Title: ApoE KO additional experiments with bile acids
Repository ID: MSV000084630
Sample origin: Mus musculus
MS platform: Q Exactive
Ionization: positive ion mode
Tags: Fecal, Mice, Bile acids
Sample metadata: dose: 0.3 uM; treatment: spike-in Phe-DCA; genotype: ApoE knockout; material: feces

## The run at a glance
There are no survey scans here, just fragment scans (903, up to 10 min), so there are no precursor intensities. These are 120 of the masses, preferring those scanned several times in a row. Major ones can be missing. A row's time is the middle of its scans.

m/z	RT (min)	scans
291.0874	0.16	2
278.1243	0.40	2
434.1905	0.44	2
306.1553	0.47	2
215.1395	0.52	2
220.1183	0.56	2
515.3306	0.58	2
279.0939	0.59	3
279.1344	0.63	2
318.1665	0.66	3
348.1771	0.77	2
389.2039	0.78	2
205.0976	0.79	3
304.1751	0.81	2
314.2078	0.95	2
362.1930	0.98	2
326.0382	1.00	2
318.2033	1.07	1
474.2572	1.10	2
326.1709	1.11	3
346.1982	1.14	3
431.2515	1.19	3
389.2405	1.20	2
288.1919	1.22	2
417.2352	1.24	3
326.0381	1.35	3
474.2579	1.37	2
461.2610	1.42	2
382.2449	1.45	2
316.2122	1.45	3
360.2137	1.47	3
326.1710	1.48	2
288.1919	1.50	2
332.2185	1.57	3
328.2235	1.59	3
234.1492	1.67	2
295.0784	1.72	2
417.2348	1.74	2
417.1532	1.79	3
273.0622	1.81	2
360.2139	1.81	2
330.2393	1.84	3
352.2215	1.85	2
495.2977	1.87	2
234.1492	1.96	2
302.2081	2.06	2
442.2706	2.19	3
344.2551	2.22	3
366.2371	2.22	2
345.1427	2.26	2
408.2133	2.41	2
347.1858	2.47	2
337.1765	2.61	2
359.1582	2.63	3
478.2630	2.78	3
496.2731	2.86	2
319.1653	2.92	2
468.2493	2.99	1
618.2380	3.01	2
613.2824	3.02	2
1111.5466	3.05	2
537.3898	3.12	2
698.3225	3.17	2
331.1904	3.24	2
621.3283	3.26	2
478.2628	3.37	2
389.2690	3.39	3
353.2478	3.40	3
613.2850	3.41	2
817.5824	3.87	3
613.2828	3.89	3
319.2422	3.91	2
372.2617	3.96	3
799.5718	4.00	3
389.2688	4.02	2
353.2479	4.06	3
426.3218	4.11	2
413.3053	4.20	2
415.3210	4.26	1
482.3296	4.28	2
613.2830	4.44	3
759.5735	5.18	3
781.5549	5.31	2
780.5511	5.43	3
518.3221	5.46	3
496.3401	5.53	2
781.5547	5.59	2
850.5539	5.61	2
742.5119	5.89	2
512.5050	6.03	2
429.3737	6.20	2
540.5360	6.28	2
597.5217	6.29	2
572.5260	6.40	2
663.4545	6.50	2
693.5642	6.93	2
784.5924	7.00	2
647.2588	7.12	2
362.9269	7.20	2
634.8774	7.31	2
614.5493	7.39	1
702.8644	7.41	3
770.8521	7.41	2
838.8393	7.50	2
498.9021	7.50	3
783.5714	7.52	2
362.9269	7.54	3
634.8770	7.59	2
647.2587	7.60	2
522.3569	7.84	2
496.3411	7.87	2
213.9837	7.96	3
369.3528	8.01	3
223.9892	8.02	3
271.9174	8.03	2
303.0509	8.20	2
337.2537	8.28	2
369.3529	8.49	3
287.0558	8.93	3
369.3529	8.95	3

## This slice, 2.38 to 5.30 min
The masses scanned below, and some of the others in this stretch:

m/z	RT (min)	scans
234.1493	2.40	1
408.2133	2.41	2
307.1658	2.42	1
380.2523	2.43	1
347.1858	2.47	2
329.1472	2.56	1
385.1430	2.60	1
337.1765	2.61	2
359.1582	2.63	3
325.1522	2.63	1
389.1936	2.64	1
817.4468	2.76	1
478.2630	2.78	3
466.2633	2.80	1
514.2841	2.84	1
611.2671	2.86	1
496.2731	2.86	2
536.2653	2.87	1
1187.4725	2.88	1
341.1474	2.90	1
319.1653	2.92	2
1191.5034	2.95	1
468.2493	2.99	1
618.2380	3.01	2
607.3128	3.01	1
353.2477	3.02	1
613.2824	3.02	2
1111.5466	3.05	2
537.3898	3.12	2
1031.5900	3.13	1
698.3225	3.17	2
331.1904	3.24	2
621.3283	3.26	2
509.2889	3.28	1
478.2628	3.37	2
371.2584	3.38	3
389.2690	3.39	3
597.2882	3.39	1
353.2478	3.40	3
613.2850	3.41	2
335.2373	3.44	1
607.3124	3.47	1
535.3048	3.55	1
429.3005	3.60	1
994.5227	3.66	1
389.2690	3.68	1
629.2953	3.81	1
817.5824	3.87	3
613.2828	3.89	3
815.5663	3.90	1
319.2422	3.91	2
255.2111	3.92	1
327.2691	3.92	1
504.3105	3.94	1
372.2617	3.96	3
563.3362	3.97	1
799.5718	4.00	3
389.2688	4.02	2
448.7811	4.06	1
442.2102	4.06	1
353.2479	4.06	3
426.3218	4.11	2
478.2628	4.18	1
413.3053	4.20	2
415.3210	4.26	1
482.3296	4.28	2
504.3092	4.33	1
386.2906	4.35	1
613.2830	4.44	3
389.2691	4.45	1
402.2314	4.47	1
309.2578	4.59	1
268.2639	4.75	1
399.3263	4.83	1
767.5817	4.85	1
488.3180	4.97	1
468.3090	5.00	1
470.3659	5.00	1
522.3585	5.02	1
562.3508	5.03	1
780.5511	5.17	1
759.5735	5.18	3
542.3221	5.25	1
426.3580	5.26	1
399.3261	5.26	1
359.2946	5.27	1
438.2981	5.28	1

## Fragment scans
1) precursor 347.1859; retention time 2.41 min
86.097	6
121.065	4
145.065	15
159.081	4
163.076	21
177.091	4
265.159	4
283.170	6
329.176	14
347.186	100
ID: Precursor ion composition C20H27O5+; no structure assigned.
Annotated peaks: 347.186 precursor | 329.176 C20H25O4+ | 283.170 C19H23O2+ | 265.159 C19H21O+ | 177.091 C11H13O2+ | 163.076 C10H11O2+ | 159.081 C11H11O+ | 145.065 C10H9O+ | 121.065 C8H9O+

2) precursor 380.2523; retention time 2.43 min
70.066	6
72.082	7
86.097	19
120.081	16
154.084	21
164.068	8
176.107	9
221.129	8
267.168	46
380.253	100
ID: Tentatively Leu-Leu-Ile, CCC(C)C(NC(=O)C(CC(C)C)NC(=O)C(N)CC(C)C)C(=O)O or a related isomer (C18H35N3O4, [M+Na]+). This ion alone may not settle the call.
Annotated peaks: 380.253 precursor | 267.168 C12H24N2NaO3+ | 176.107 C11H14NO+ | 164.068 C7H11NNaO2+ | 154.084 C6H13NNaO2+ | 120.081 C8H10N+ | 86.097 C5H12N+ | 72.082 C4H10N+ | 70.066 C4H8N+

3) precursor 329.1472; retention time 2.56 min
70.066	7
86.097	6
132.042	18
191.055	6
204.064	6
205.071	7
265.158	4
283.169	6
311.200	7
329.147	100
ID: Small ions: 86.097 C5H12N+, 70.066 C4H8N+. Often a marker: 86.097 (leucine or isoleucine immonium), 70.066 (proline immonium); isomers are possible. No confident formula. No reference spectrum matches.

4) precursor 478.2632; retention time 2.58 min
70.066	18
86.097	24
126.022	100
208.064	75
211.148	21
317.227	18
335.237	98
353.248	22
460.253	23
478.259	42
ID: Ion formula C26H40NO5S+; adduct and structure open. Class: Steroids and steroid derivatives.
Annotated peaks: 478.259 precursor | 460.253 C26H38NO4S+ | 353.248 C24H33O2+ | 335.237 C24H31O+ | 317.227 C24H29+ | 211.148 C16H19+ | 208.064 C7H14NO4S+ | 126.022 C2H8NO3S+ | 86.097 C5H12N+ | 70.066 C4H8N+

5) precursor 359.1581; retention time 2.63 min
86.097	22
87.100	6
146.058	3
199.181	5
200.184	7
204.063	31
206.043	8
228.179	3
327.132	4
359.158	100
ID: C17H24N2NaO5+; most likely C17H24N2O5 as [M+Na]+. No structure assigned.
Annotated peaks: 359.158 precursor | 327.132 C16H20N2NaO4+ | 206.043 C8H9NNaO4+ | 204.063 C9H11NNaO3+ | 146.058 C7H9NNaO+ | 86.097 C5H12N+

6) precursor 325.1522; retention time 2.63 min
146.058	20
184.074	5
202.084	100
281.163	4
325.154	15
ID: C17H22N2NaO3+; most likely C17H22N2O3 as [M+Na]+. No structure assigned.
Annotated peaks: 325.154 precursor | 281.163 C16H22N2NaO+ | 202.084 C10H13NNaO2+ | 146.058 C7H9NNaO+

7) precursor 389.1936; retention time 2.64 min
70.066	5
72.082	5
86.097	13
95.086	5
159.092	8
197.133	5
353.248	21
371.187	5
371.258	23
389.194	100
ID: Small ions: 159.092 C10H11N2+, 95.086 C7H11+, 86.097 C5H12N+, 72.082 C4H10N+, 70.066 C4H8N+. Often a marker: 159.092 (tryptophan immonium), 86.097 (leucine or isoleucine immonium), 70.066 (proline immonium); isomers are possible. No confident formula. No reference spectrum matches.

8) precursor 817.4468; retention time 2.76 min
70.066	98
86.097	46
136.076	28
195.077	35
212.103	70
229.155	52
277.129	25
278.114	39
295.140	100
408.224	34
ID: Ion formula probably C39H61N8O11+.
Annotated peaks: 278.114 C13H16N3O4+ | 277.129 C12H21O7+ | 229.155 C11H21N2O3+ | 212.103 C9H14N3O3+ | 195.077 C9H11N2O3+ | 136.076 C8H10NO+ | 86.097 C5H12N+ | 70.066 C4H8N+

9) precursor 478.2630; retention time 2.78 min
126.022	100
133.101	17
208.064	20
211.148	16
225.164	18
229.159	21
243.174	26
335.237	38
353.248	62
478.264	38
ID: Ion formula C26H40NO5S+; adduct and structure open. Class: Steroids and steroid derivatives.
Annotated peaks: 478.264 precursor | 353.248 C24H33O2+ | 335.237 C24H31O+ | 243.174 C17H23O+ | 229.159 C16H21O+ | 225.164 C17H21+ | 211.148 C16H19+ | 208.064 C7H14NO4S+ | 133.101 C10H13+ | 126.022 C2H8NO3S+

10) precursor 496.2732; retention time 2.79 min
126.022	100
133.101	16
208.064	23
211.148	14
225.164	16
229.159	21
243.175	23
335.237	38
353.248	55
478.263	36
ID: C26H42NO6S+; most likely C26H41NO6S as [M+H]+. No structure assigned. Class: Steroids and steroid derivatives.
Candidates for C26H41NO6S [M+H]+, with the chance of each: 12% CC(CCC(=O)NCCS(=O)(=O)O)C1CCC2C3CCC4CC(=O)CCC4(C)C3=CC(O)C12C (in silico) | 4% CC(CCC(=O)NCCS(=O)(=O)O)C1CCC2C3CC(O)C4=CC(=O)CCC4(C)C3CCC12C (in silico) | 84% none of these
Annotated peaks: 478.263 C26H40NO5S+ | 353.248 C24H33O2+ | 335.237 C24H31O+ | 243.175 C17H23O+ | 229.159 C16H21O+ | 225.164 C17H21+ | 211.148 C16H19+ | 208.064 C7H14NO4S+ | 133.101 C10H13+ | 126.022 C2H8NO3S+

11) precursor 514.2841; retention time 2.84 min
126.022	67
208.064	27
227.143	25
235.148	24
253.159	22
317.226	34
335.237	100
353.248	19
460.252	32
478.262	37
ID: Ion formula C26H44NO7S+; adduct and structure open. Class: Steroids and steroid derivatives.
Annotated peaks: 478.262 C26H40NO5S+ | 460.252 C26H38NO4S+ | 353.248 C24H33O2+ | 335.237 C24H31O+ | 317.226 C24H29+ | 253.159 C18H21O+ | 235.148 C18H19+ | 227.143 C16H19O+ | 208.064 C7H14NO4S+ | 126.022 C2H8NO3S+

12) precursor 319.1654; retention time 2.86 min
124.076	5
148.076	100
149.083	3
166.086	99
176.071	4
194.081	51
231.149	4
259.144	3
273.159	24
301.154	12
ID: Ion formula C17H23N2O4+; adduct and structure open.
Annotated peaks: 301.154 C17H21N2O3+ | 273.159 C16H21N2O2+ | 231.149 C14H19N2O+ | 194.081 C10H12NO3+ | 166.086 C9H12NO2+ | 148.076 C9H10NO+ | 124.076 C7H10NO+

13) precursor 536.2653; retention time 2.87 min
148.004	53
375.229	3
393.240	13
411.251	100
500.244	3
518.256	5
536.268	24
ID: C26H43NO7S, [M+Na]+, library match (level 2). SMILES CC(CCC(=O)NCCS(=O)(=O)O)C1CCC2C3C(O)CC4CC(=O)CCC4(C)C3CC(O)C12C.
Annotated peaks: 536.268 precursor | 411.251 C24H36NaO4+

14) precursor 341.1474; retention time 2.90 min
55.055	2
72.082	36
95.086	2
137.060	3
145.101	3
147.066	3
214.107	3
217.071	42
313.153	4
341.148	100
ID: C17H22N2NaO4+; most likely C17H22N2O4 as [M+Na]+. No structure assigned. This ion alone may not settle the call.
Annotated peaks: 341.148 precursor | 313.153 C16H22N2NaO3+ | 217.071 C10H12NNaO3+• | 214.107 C10H16NO4+ | 147.066 C6H11O4+ | 145.101 C11H13+ | 137.060 C8H9O2+ | 95.086 C7H11+ | 72.082 C4H10N+ | 55.055 C4H7+

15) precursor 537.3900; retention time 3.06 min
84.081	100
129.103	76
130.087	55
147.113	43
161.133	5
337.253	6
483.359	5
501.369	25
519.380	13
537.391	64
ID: C30H53N2O6+; most likely C30H52N2O6 as [M+H]+. No structure assigned.
Candidates for C30H52N2O6 [M+H]+, with the chance of each: 7% Lys-bMCA, CC(CCC(=O)NC(CCCCN)C(=O)O)C1CCC2C3C(O)C(O)C4CC(O)CCC4(C)C3CCC12C (in silico) | 5% Lys-CA, CC(CCC(=O)NC(CCCCN)C(=O)O)C1CCC2C3C(O)CC4CC(O)CCC4(C)C3CC(O)C12C | 88% none of these
Annotated peaks: 537.391 precursor | 519.380 C30H51N2O5+ | 501.369 C30H49N2O4+ | 483.359 C30H47N2O3+ | 161.133 C12H17+ | 147.113 C6H15N2O2+ | 130.087 C6H12NO2+ | 129.103 C6H13N2O+ | 84.081 C5H10N+

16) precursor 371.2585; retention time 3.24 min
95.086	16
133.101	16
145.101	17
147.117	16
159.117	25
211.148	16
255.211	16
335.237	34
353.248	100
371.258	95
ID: Ion formula C24H35O3+; adduct and structure open.
Annotated peaks: 371.258 precursor | 353.248 C24H33O2+ | 335.237 C24H31O+ | 255.211 C19H27+ | 211.148 C16H19+ | 159.117 C12H15+ | 147.117 C11H15+ | 145.101 C11H13+ | 133.101 C10H13+ | 95.086 C7H11+

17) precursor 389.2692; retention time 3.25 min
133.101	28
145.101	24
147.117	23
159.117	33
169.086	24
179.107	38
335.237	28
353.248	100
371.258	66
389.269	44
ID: Ion formula C24H37O4+; adduct and structure open. Class: Steroids and steroid derivatives.
Annotated peaks: 389.269 precursor | 371.258 C24H35O3+ | 353.248 C24H33O2+ | 335.237 C24H31O+ | 179.107 C11H15O2+ | 169.086 C9H13O3+ | 159.117 C12H15+ | 147.117 C11H15+ | 145.101 C11H13+ | 133.101 C10H13+

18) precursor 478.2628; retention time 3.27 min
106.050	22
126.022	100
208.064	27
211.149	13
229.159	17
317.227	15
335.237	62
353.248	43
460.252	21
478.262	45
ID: Ion formula C26H40NO5S+; adduct and structure open. Class: Steroids and steroid derivatives.
Annotated peaks: 478.262 precursor | 460.252 C26H38NO4S+ | 353.248 C24H33O2+ | 335.237 C24H31O+ | 317.227 C24H29+ | 229.159 C16H21O+ | 211.149 C16H19+ | 208.064 C7H14NO4S+ | 126.022 C2H8NO3S+ | 106.050 C3H8NO3+

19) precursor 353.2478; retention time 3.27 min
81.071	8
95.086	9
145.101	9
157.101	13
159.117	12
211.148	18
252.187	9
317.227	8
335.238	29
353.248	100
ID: Ion formula C24H33O2+; adduct and structure open.
Annotated peaks: 353.248 precursor | 335.238 C24H31O+ | 317.227 C24H29+ | 252.187 C19H24+• | 211.148 C16H19+ | 159.117 C12H15+ | 157.101 C12H13+ | 145.101 C11H13+ | 95.086 C7H11+ | 81.071 C6H9+

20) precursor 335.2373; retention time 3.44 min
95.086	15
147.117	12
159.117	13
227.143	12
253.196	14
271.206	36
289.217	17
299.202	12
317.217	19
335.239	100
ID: Ion formula probably C24H31O+. Possibly formed in the source.
Annotated peaks: 335.239 precursor | 271.206 C19H27O+ | 253.196 C19H25+ | 227.143 C16H19O+ | 159.117 C12H15+ | 147.117 C11H15+ | 95.086 C7H11+

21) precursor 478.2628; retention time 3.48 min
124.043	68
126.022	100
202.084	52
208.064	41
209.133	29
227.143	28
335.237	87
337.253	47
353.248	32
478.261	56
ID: Likely CC(CCC(=O)NCCS(=O)(=O)O)C1CCC2C3C(O)CC4CC(=O)CCC4(C)C3CC(O)C12C or a close isomer (C26H43NO7S, [M+H-2H2O]+). Class: Steroids and steroid derivatives.
Annotated peaks: 478.261 precursor | 353.248 C24H33O2+ | 337.253 C24H33O+ | 335.237 C24H31O+ | 227.143 C16H19O+ | 209.133 C16H17+ | 208.064 C7H14NO4S+ | 126.022 C2H8NO3S+ | 124.043 C3H10NO2S+

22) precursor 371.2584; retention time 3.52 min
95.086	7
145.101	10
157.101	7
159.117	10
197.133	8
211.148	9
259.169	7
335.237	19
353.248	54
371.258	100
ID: Ion formula C24H35O3+; adduct and structure open. Class: Steroids and steroid derivatives.
Annotated peaks: 371.258 precursor | 353.248 C24H33O2+ | 335.237 C24H31O+ | 259.169 C17H23O2+ | 211.148 C16H19+ | 197.133 C15H17+ | 159.117 C12H15+ | 157.101 C12H13+ | 145.101 C11H13+ | 95.086 C7H11+

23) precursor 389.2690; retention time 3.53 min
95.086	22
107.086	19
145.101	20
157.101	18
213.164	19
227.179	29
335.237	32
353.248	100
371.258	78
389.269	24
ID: Ion formula C24H37O4+; adduct and structure open. Class: Steroids and steroid derivatives.
Annotated peaks: 389.269 precursor | 371.258 C24H35O3+ | 353.248 C24H33O2+ | 335.237 C24H31O+ | 227.179 C17H23+ | 213.164 C16H21+ | 157.101 C12H13+ | 145.101 C11H13+ | 107.086 C8H11+ | 95.086 C7H11+

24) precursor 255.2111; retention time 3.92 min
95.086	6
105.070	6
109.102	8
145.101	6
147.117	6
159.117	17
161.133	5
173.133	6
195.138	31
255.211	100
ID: Ion formula C19H27+; adduct and structure open.
Annotated peaks: 255.211 precursor | 173.133 C13H17+ | 161.133 C12H17+ | 159.117 C12H15+ | 147.117 C11H15+ | 145.101 C11H13+ | 109.102 C8H13+ | 105.070 C8H9+ | 95.086 C7H11+

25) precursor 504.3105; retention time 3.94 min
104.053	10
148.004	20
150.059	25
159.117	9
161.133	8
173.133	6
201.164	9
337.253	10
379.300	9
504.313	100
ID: Small ions: 173.133 C13H17+, 161.133 C12H17+, 159.117 C12H15+. No confident formula. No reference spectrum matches.

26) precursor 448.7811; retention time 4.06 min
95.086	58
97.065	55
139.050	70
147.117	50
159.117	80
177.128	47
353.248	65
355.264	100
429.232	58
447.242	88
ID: Small ions: 159.117 C12H15+, 147.117 C11H15+, 139.050 C6H7N2O2+, 97.065 C6H9O+, 95.086 C7H11+. No confident formula. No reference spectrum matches.

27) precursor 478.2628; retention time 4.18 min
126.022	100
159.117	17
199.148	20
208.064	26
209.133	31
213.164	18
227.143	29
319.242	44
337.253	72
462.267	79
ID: Tentatively CC(CCC(=O)NCCS(=O)(=O)O)C1CCC2C3C(O)CC4CC(=O)CCC4(C)C3CC(O)C12C or a related isomer (C26H43NO7S, [M+H-2H2O]+).
Annotated peaks: 337.253 C24H33O+ | 319.242 C24H31+ | 227.143 C16H19O+ | 213.164 C16H21+ | 209.133 C16H17+ | 208.064 C7H14NO4S+ | 199.148 C15H19+ | 159.117 C12H15+ | 126.022 C2H8NO3S+

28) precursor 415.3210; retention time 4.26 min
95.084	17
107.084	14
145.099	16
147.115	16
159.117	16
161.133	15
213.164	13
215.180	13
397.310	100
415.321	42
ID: Likely trihydroxycholestanoic acid, CC(CCCC(C)C1CCC2C3C(O)CC4CC(O)CCC4(C)C3CC(O)C12C)C(=O)O or a close isomer (C27H46O5, [M+H-2H2O]+). Class: Steroids and steroid derivatives.
Candidates for C27H46O5 [M+H-2H2O]+, with the chance of each: 21% trihydroxycholestanoic acid, CC(CCCC(C)C1CCC2C3C(O)CC4CC(O)CCC4(C)C3CC(O)C12C)C(=O)O | 6% CC(CCCC(C)C1CC(O)C2C3C(O)CC4CC(O)CCC4(C)C3CCC12C)C(=O)O | 4% CCC1C(O)C2C(CC(O)C3(C)C(C(C)CC(C)C(=O)O)CCC23)C2(C)CCC(O)CC12 | 69% none of these
Annotated peaks: 415.321 precursor | 397.310 C27H41O2+ | 215.180 C16H23+ | 213.164 C16H21+ | 161.133 C12H17+ | 159.117 C12H15+

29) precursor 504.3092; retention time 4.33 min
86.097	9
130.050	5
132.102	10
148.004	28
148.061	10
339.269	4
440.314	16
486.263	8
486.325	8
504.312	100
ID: Small ions: 132.102 C6H14NO2+, 130.050 C5H8NO3+, 86.097 C5H12N+. Often a marker: 86.097 (leucine or isoleucine immonium); isomers are possible. No confident formula. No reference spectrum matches.

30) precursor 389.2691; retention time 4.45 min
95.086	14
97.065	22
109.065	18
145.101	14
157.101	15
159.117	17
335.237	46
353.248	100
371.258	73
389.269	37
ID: Likely 7alpha-hydroxy-3-oxochol-4-en-24-oate, CC(CCC(=O)O)C1CCC2C3C(O)CC4=CC(=O)CCC4(C)C3CCC12C or a close isomer (C24H36O4, [M+H]+). Class: Steroids and steroid derivatives.
Candidates for C24H36O4 [M+H]+, with the chance of each: 43% 7alpha-hydroxy-3-oxochol-4-en-24-oate, CC(CCC(=O)O)C1CCC2C3C(O)CC4=CC(=O)CCC4(C)C3CCC12C | 5% 6beta-Hydroxy-3-oxochol-4-en-24-oic Acid, CC(CCC(=O)O)C1CCC2C3CC(O)C4=CC(=O)CCC4(C)C3CCC12C | 4% CC(CCC(=O)O)C1CCC2C3CCC4=CC(=O)CCC4(C)C3(O)CCC12C | 48% none of these
Annotated peaks: 389.269 precursor | 371.258 C24H35O3+ | 353.248 C24H33O2+ | 335.237 C24H31O+ | 159.117 C12H15+ | 157.101 C12H13+ | 145.101 C11H13+ | 109.065 C7H9O+ | 97.065 C6H9O+ | 95.086 C7H11+

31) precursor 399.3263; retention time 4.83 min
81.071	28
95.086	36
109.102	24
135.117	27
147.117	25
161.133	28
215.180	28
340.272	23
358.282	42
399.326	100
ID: C27H43O2+; most likely C27H46O4 as [M+H-2H2O]+. No structure assigned. Class: Steroids and steroid derivatives.
Candidates, with the chance of each: 21% 3beta,7beta-Dihydroxy-5beta-cholestan-26-oic acid, CC(CCCC(C)C1CCC2C3C(O)CC4CC(O)CCC4(C)C3CCC12C)C(=O)O as [M+H-2H2O]+ | 20% 3-hydroxy-5-cholestenoic acid, CC(CCCC(C)C1CCC2C3CC=C4CC(O)CCC4(C)C3CCC12C)C(=O)O as [M+H-H2O]+ | 59% none of these
Annotated peaks: 399.326 precursor | 215.180 C16H23+ | 161.133 C12H17+ | 147.117 C11H15+ | 135.117 C10H15+ | 109.102 C8H13+ | 95.086 C7H11+ | 81.071 C6H9+

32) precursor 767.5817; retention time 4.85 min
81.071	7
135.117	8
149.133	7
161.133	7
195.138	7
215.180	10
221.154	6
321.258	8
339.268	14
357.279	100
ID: Tentatively CC(CCC(=O)OC1CCC2(C)C(CCC3C2CC(O)C2(C)C(C(C)CCC(=O)O)CCC32)C1)C1CCC2C3CCC4CC(O)CCC4(C)C3CC(O)C12C or a related isomer (C48H78O7, [M+H]+).
Annotated peaks: 357.279 C24H37O2+ | 339.268 C24H35O+ | 321.258 C24H33+ | 221.154 C14H21O2+ | 215.180 C16H23+ | 195.138 C12H19O2+ | 161.133 C12H17+ | 149.133 C11H17+ | 135.117 C10H15+ | 81.071 C6H9+

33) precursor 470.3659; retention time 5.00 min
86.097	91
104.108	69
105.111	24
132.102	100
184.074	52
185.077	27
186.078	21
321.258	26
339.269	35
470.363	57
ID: Small ions: 132.102 C6H14NO2+, 104.108 C5H14NO+, 86.097 C5H12N+. Often a marker: 104.108 (choline); isomers are possible. No confident formula. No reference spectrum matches.

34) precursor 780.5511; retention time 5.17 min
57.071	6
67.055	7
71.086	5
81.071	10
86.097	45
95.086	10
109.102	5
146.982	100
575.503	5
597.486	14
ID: C42H80NNaO8P+; most likely C42H80NO8P as [M+Na]+. No structure assigned.
Annotated peaks: 146.982 C2H5NaO4P+ | 109.102 C8H13+ | 95.086 C7H11+ | 86.097 C5H12N+ | 81.071 C6H9+ | 71.086 C5H11+ | 67.055 C5H7+ | 57.071 C4H9+

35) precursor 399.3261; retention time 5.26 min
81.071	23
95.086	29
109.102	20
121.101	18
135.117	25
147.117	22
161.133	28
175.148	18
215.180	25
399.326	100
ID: Level 3: related to the [M+H-2H2O]+ ion of ChenoDeoxyCholic acid, CC(CCC(=O)O)C1CCC2C3C(O)CC4CC(O)CCC4(C)C3CCC12C, with +C3H6 (+42.0470 Da). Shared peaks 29, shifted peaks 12. Ion formula C27H43O2+.
Annotated peaks: 399.326 precursor | 215.180 C16H23+ | 175.148 C13H19+ | 161.133 C12H17+ | 147.117 C11H15+ | 135.117 C10H15+ | 121.101 C9H13+ | 109.102 C8H13+ | 95.086 C7H11+ | 81.071 C6H9+

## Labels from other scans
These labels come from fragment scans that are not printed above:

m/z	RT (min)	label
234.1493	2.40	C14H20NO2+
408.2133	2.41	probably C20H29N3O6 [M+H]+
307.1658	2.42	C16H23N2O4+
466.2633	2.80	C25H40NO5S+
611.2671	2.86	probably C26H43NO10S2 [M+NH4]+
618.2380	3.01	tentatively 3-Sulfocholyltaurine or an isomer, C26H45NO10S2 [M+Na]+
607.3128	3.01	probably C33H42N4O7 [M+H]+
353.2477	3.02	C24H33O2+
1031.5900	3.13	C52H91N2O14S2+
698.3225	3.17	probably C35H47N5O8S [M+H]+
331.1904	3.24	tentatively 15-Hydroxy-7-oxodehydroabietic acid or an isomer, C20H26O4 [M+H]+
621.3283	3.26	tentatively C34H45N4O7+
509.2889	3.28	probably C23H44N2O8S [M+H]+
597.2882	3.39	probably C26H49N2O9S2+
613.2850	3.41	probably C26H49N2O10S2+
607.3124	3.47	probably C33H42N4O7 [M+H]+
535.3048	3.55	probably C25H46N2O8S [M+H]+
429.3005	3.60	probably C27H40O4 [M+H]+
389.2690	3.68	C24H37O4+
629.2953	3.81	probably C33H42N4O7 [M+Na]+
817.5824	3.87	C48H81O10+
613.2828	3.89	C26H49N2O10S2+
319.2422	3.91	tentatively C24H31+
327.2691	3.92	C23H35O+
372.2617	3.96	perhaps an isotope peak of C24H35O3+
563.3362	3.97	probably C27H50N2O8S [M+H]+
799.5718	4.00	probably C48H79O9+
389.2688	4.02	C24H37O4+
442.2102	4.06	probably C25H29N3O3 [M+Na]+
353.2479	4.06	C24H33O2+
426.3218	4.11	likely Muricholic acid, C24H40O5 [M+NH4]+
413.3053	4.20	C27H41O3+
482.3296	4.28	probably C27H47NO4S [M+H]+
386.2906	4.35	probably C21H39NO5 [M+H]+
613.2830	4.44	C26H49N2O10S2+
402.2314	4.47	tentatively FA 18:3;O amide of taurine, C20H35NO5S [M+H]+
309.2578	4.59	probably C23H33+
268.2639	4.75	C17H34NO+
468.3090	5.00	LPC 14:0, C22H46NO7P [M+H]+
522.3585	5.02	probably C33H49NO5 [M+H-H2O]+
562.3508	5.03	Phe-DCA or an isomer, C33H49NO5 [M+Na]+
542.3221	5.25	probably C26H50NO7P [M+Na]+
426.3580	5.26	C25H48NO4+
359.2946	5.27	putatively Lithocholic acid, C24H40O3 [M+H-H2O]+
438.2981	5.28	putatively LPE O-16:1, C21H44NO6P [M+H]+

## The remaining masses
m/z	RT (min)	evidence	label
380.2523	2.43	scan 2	tentatively Leu-Leu-Ile or an isomer, C18H35N3O4 [M+Na]+
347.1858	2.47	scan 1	C20H27O5+
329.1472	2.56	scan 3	not assigned
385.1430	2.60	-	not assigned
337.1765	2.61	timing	probably [M+H]+ of the molecule that gives 359.1582 (C17H24N2O5)
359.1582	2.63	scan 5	probably C17H24N2O5 [M+Na]+
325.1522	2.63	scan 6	probably C17H22N2O3 [M+Na]+
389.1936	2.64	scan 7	not assigned
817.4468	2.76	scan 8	tentatively C39H61N8O11+
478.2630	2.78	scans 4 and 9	C26H40NO5S+
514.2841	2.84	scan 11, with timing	probably [M+H]+ of the molecule that gives 536.2653 (C26H43NO7S)
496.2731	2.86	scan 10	probably C26H41NO6S [M+H]+
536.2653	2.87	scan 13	putatively CC(CCC(=O)NCCS(=O)(=O)O)C1CCC2C3C(O)CC4CC(=O)CCC4(C)C3CC(O)C12C, C26H43NO7S [M+Na]+
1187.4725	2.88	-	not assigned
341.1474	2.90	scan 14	probably C17H22N2O4 [M+Na]+
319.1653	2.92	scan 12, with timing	probably [M+H]+ of the molecule that gives 341.1474 (C17H22N2O4)
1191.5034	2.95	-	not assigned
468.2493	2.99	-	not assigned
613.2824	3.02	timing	probably [M+NH4]+ of the molecule that gives 618.2380 (tentatively 3-Sulfocholyltaurine or an isomer)
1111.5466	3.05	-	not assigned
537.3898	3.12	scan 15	probably C30H52N2O6 [M+H]+
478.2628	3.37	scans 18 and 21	likely CC(CCC(=O)NCCS(=O)(=O)O)C1CCC2C3C(O)CC4CC(=O)CCC4(C)C3CC(O)C12C or an isomer, C26H43NO7S [M+H-2H2O]+
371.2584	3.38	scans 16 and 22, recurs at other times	C24H35O3+ (perhaps background, or a peak's tail)
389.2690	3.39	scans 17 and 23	C24H37O4+
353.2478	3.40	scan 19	C24H33O2+
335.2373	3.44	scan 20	tentatively C24H31O+
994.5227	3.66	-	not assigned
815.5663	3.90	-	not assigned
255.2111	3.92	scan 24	C19H27+
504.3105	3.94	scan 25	not assigned
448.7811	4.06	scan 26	not assigned
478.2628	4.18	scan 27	tentatively CC(CCC(=O)NCCS(=O)(=O)O)C1CCC2C3C(O)CC4CC(=O)CCC4(C)C3CC(O)C12C or an isomer, C26H43NO7S [M+H-2H2O]+
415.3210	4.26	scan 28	likely trihydroxycholestanoic acid or an isomer, C27H46O5 [M+H-2H2O]+
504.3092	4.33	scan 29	not assigned
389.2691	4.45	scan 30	likely 7alpha-hydroxy-3-oxochol-4-en-24-oate or an isomer, C24H36O4 [M+H]+
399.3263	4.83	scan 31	probably C27H46O4 [M+H-2H2O]+
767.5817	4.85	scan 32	tentatively CC(CCC(=O)OC1CCC2(C)C(CCC3C2CC(O)C2(C)C(C(C)CCC(=O)O)CCC32)C1)C1CCC2C3CCC4CC(O)CCC4(C)C3CC(O)C12C or an isomer, C48H78O7 [M+H]+
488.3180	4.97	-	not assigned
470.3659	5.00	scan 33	not assigned
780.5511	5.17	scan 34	probably C42H80NO8P [M+Na]+
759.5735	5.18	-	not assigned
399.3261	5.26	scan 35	C27H43O2+

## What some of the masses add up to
- At 2.63 min, 2 masses probably come from one molecule, C17H24N2O5: 359.1582 [M+Na]+ and 337.1765 [M+H]+.
- At 2.87 min, 2 masses probably come from one molecule, putatively CC(CCC(=O)NCCS(=O)(=O)O)C1CCC2C3C(O)CC4CC(=O)CCC4(C)C3CC(O)C12C (C26H43NO7S): 536.2653 [M+Na]+ and 514.2841 [M+H]+.
- At 2.90 min, 2 masses probably come from one molecule, C17H22N2O4: 341.1474 [M+Na]+ and 319.1653 [M+H]+.
- At 3.01 min, 2 masses probably come from one molecule, tentatively 3-Sulfocholyltaurine or an isomer (C26H45NO10S2): 618.2380 [M+Na]+ and 613.2824 [M+NH4]+.